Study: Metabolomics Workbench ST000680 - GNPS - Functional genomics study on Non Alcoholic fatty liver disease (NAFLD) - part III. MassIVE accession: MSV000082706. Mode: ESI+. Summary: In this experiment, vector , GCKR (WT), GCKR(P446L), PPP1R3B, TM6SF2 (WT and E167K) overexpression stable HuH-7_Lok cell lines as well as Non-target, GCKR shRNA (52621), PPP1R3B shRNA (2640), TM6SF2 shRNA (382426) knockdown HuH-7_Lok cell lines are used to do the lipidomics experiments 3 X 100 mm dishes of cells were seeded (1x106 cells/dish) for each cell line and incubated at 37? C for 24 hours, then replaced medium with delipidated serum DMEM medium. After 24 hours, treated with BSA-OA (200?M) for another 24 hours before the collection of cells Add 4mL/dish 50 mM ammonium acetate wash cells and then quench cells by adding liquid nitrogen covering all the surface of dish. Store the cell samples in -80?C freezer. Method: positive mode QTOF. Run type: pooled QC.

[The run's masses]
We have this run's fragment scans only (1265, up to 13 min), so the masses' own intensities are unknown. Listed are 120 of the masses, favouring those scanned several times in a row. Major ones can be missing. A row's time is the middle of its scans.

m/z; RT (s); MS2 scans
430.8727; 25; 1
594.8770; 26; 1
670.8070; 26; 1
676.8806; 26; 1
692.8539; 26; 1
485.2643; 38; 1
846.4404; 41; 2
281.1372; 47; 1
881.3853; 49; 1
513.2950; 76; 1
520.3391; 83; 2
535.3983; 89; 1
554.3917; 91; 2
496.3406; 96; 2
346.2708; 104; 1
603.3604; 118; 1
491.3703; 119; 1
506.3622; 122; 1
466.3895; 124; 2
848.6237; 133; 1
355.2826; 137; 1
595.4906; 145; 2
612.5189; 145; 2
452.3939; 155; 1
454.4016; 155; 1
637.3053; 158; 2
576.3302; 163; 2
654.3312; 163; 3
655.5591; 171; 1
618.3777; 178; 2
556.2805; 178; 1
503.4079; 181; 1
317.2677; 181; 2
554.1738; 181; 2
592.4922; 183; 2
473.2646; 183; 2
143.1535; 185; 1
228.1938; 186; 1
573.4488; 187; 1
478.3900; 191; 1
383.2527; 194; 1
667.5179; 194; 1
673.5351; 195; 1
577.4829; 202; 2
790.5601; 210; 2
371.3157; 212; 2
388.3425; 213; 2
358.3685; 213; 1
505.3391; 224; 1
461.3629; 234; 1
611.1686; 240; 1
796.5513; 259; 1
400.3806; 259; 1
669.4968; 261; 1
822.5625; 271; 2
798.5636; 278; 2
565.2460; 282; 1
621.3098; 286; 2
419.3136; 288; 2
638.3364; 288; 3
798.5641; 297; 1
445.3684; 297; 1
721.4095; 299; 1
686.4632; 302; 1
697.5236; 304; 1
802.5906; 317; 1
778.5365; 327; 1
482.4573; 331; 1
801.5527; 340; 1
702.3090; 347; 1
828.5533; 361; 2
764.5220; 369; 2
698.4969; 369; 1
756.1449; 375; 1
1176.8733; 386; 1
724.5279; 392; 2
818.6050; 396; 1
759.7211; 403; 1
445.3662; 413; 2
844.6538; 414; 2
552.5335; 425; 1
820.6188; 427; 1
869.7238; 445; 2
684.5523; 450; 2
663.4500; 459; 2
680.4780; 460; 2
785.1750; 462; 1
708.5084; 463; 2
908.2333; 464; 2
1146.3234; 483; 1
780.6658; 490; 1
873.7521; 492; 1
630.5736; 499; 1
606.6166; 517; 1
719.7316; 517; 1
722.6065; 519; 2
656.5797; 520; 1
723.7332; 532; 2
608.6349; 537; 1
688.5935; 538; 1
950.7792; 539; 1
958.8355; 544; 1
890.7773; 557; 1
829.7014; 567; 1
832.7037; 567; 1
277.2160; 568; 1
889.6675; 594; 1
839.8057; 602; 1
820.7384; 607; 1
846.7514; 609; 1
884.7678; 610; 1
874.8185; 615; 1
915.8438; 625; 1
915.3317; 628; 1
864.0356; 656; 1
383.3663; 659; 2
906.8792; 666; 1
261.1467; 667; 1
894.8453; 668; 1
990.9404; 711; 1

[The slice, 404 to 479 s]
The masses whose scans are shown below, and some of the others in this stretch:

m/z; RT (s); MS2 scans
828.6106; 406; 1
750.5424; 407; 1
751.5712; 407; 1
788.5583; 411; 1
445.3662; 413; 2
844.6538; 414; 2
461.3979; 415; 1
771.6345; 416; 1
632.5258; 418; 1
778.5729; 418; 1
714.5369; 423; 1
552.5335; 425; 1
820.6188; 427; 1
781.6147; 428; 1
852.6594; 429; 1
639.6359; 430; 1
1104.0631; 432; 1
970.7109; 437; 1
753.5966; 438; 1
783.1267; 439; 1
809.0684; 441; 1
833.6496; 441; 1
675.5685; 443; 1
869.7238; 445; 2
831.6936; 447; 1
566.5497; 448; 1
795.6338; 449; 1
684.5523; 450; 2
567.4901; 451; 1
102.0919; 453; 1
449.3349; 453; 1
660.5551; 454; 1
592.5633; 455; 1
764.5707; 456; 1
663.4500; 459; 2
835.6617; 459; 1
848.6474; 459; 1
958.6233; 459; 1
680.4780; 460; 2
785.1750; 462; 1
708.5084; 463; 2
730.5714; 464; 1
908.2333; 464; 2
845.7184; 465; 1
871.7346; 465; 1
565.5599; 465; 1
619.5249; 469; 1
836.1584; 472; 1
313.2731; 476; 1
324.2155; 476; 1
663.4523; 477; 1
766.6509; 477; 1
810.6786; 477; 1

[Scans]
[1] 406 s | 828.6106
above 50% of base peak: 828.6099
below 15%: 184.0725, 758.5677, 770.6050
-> Best ion formula, uncertain: C46H87NO9P+. This ion alone may not settle the call. (p = 0.72).
Peaks: 184.0725: C5H15NO4P+; 758.5677: C42H81NO8P+ (loss of C4H6O); 770.6050: C44H85NO7P+ (loss of C2H2O2); 828.6099: C46H87NO9P+ (precursor)

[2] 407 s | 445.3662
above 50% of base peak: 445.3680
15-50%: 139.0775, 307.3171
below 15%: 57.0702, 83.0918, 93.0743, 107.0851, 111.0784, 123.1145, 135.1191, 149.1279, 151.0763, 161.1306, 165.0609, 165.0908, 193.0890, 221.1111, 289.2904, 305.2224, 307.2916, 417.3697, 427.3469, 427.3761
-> Best ion formula, uncertain: C29H49O3+. This spectrum alone may not be enough to confirm it.

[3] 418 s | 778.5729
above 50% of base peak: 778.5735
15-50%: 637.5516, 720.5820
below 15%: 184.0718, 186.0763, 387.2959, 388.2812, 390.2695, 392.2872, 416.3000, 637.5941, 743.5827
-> The ion is C45H81NO7P+. (p = 0.97). Likely class: Glycerophospholipids.
Peaks: 720.5820: C44H81O5P+•; 778.5735: C45H81NO7P+ (precursor)

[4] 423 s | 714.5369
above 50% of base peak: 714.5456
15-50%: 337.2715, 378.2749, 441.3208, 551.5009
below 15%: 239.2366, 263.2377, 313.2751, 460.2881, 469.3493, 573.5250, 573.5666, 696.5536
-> Best ion formula, uncertain: C40H77NO7P+.
Peaks: 239.2366: C16H31O+; 313.2751: C19H37O3+; 337.2715: C21H37O3+; 378.2749: C19H41NO4P+; 551.5009: C35H67O4+; 573.5250: C38H69O3+; 714.5456: C40H77NO7P+ (precursor)

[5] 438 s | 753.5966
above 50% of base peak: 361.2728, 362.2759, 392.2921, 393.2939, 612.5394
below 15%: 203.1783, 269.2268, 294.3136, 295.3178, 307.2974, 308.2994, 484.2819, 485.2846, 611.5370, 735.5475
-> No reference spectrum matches. Ranked ion formulas (unconfirmed): C43H81N2O8+ 0.13.

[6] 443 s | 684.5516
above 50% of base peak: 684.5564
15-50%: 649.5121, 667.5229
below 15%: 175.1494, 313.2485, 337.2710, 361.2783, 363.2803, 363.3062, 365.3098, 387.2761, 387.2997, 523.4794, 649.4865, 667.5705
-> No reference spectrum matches. Ranked ion formulas (unconfirmed): C38H74N3O7+ 0.70. The first would be C38H70N2O7 as [M+NH4]+. Under C38H74N3O7+: peaks explained: 667.5229 C38H71N2O7+, 649.5121 C38H69N2O6+, 387.2761 C21H39O6+, 363.3062 C27H39+, 363.2803 C25H35N2+, 337.2710 C16H37N2O5+, 313.2485 C17H33N2O3+. Precursor loses NH3 to 667.5229, H2O + NH3 to 649.5121.

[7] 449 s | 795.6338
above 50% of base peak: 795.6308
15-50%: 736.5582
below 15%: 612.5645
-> Likely formula C44H89N2O6P ([M+Na]+, ion C44H89N2NaO6P+). (p = 0.95). Likely class: Sphingolipids.
Peaks: 736.5582: C41H80NNaO6P+ (loss of C3H9N); 795.6308: C44H89N2NaO6P+ (precursor)

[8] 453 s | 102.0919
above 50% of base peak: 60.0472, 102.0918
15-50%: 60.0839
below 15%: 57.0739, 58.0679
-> Best ion formula, uncertain: C5H12NO+.

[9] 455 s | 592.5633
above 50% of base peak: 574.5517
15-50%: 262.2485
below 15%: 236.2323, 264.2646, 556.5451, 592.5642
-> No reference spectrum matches. No confident formula. Precursor loses H2O to 574.5517, 2 H2O to 556.5451.

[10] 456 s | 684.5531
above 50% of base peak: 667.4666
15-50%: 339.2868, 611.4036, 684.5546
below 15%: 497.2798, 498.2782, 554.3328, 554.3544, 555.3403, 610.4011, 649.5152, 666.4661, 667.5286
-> The ion is C43H74NO5+. Much of the strong signal is not assigned to this ion.

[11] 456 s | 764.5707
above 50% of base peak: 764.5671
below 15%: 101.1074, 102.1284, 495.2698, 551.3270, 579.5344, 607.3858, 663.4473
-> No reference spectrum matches. No confident formula. Low-mass fragments fit 102.1284 C6H16N+, 101.1074 C5H13N2+.

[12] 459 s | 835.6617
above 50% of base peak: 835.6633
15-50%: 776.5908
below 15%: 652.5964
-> Likely formula C47H93N2O6P ([M+Na]+, ion C47H93N2NaO6P+). (p = 0.75).
Peaks: 776.5908: C44H84NNaO6P+ (loss of C3H9N); 835.6633: C47H93N2NaO6P+ (precursor)

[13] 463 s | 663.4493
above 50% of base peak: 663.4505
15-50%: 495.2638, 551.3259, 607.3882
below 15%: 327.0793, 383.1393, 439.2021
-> Tris(2,4-di-tert-butylphenyl)phosphate, C42H63O4P, [M+H]+, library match (level 2). SMILES CC(C)(C)c1ccc(OP(=O)(Oc2ccc(C(C)(C)C)cc2C(C)(C)C)Oc2ccc(C(C)(C)C)cc2C(C)(C)C)c(C(C)(C)C)c1.
Peaks: 383.1393: C22H24O4P+; 439.2021: C26H32O4P+; 495.2638: C30H40O4P+; 551.3259: C34H48O4P+; 607.3882: C38H56O4P+ (loss of C4H8); 663.4505: C42H64O4P+ (precursor)

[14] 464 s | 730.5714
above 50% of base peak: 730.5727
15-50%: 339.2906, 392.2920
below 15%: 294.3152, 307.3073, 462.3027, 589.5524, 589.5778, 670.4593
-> A weak lead: PE O-36:2, C41H80NO7P, [M+H]+. (p = 0.54).
Peaks: 294.3152: C20H40N+; 339.2906: C21H39O3+; 589.5524: C39H73O3+; 730.5727: C41H81NO7P+ (precursor)

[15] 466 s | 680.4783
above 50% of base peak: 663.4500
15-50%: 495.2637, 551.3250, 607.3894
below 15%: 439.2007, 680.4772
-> Elutes with scan 13, and together they fit one molecule, C42H63O4P, as [M+H]+ there and [M+NH4]+ here. [M+NH4]+ of C42H63O4P, probably Tris(2,4-di-tert-butylphenyl)phosphate, CC(C)(C)c1ccc(OP(=O)(Oc2ccc(C(C)(C)C)cc2C(C)(C)C)Oc2ccc(C(C)(C)C)cc2C(C)(C)C)c(C(C)(C)C)c1. (p = 0.73). Likely class: Organic phosphoric acids and derivatives.
Possible structures for C42H63O4P [M+NH4]+ (probability): 73% Tris(2,4-di-tert-butylphenyl)phosphate, CC(C)(C)c1ccc(OP(=O)(Oc2ccc(C(C)(C)C)cc2C(C)(C)C)Oc2ccc(C(C)(C)C)cc2C(C)(C)C)c(C(C)(C)C)c1; 4% tris(3,5-ditert-butylphenyl) phosphate, CC(C)(C)c1cc(OP(=O)(Oc2cc(C(C)(C)C)cc(C(C)(C)C)c2)Oc2cc(C(C)(C)C)cc(C(C)(C)C)c2)cc(C(C)(C)C)c1; 23% not listed
Peaks: 439.2007: C26H32O4P+; 495.2637: C30H40O4P+; 551.3250: C34H48O4P+; 607.3894: C38H56O4P+ (loss of C4H11N); 663.4500: C42H64O4P+ (loss of NH3); 680.4772: C42H67NO4P+ (precursor)

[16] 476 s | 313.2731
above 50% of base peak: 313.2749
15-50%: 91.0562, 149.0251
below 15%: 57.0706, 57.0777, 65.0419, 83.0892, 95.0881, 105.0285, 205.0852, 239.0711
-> The ion is C19H37O3+. Possibly formed in the source.

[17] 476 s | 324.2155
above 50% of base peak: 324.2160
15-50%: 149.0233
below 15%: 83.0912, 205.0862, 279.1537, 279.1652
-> Best ion formula, uncertain: C18H30NO4+. This spectrum alone may not be enough to confirm it. (p = 0.61).
Possible structures for C18H26O4 [M+NH4]+ (probability): 21% Dipentyl phthalate, CCCCCOC(=O)c1ccccc1C(=O)OCCCCC; 79% not listed
Peaks: 149.0233: C8H5O3+; 324.2160: C18H30NO4+ (precursor)

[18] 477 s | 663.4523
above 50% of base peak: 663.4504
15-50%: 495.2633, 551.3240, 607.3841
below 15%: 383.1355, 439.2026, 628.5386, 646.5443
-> Best ion formula, uncertain: C42H64O4P+. This ion alone may not settle the call.

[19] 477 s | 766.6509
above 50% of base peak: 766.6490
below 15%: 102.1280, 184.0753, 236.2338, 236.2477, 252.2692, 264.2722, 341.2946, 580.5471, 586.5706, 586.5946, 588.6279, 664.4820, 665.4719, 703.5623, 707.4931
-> Best ion formula, uncertain: C46H88NO7+.

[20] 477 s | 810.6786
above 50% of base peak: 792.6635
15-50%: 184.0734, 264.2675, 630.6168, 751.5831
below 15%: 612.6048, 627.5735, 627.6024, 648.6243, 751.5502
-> The ion is C48H92NO8+.

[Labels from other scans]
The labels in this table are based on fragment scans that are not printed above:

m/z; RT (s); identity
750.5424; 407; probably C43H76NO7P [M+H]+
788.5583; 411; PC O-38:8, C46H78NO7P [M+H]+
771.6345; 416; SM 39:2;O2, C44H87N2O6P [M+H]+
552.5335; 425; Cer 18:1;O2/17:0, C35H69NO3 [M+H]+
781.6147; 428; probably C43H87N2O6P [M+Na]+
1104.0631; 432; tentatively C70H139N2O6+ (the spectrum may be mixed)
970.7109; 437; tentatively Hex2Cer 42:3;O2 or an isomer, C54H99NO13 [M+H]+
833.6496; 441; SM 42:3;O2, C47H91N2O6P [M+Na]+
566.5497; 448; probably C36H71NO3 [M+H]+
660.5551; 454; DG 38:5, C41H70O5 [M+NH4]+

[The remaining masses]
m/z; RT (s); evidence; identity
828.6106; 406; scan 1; tentatively C46H87NO9P+
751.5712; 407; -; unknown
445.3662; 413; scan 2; tentatively C29H49O3+
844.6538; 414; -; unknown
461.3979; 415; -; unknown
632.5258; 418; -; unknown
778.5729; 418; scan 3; C45H81NO7P+
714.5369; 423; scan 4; tentatively C40H77NO7P+
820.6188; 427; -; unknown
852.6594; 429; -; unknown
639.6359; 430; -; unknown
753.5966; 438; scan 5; unknown
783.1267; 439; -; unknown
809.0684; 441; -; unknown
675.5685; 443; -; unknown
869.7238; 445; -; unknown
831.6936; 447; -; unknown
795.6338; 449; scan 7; probably C44H89N2O6P [M+Na]+
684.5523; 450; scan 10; probably C43H74NO5+ (the spectrum may be mixed)
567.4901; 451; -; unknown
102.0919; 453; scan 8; tentatively C5H12NO+
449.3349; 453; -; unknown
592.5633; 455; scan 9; unknown
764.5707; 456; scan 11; unknown
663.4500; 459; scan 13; putatively Tris(2,4-di-tert-butylphenyl)phosphate, C42H63O4P [M+H]+, usually a lab contaminant
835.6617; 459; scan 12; probably C47H93N2O6P [M+Na]+
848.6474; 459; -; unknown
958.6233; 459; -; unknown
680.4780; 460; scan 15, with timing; probably [M+NH4]+ of the molecule that gives 663.4500 (putatively Tris(2,4-di-tert-butylphenyl)phosphate), usually a lab contaminant
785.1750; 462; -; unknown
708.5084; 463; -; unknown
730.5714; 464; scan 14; tentatively PE O-36:2, C41H80NO7P [M+H]+
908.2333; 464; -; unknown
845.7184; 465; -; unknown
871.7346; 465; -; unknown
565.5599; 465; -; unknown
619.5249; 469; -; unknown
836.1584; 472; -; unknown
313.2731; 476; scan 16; probably C19H37O3+
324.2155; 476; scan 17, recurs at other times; tentatively C18H30NO4+ (perhaps background, or a peak's tail)
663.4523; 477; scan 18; tentatively C42H64O4P+
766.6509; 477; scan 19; tentatively C46H88NO7+
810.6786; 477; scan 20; probably C48H92NO8+

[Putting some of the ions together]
- At 459 s, 2 masses probably come from one molecule, putatively Tris(2,4-di-tert-butylphenyl)phosphate (C42H63O4P), usually a lab contaminant: 663.4500 [M+H]+ and 680.4780 [M+NH4]+.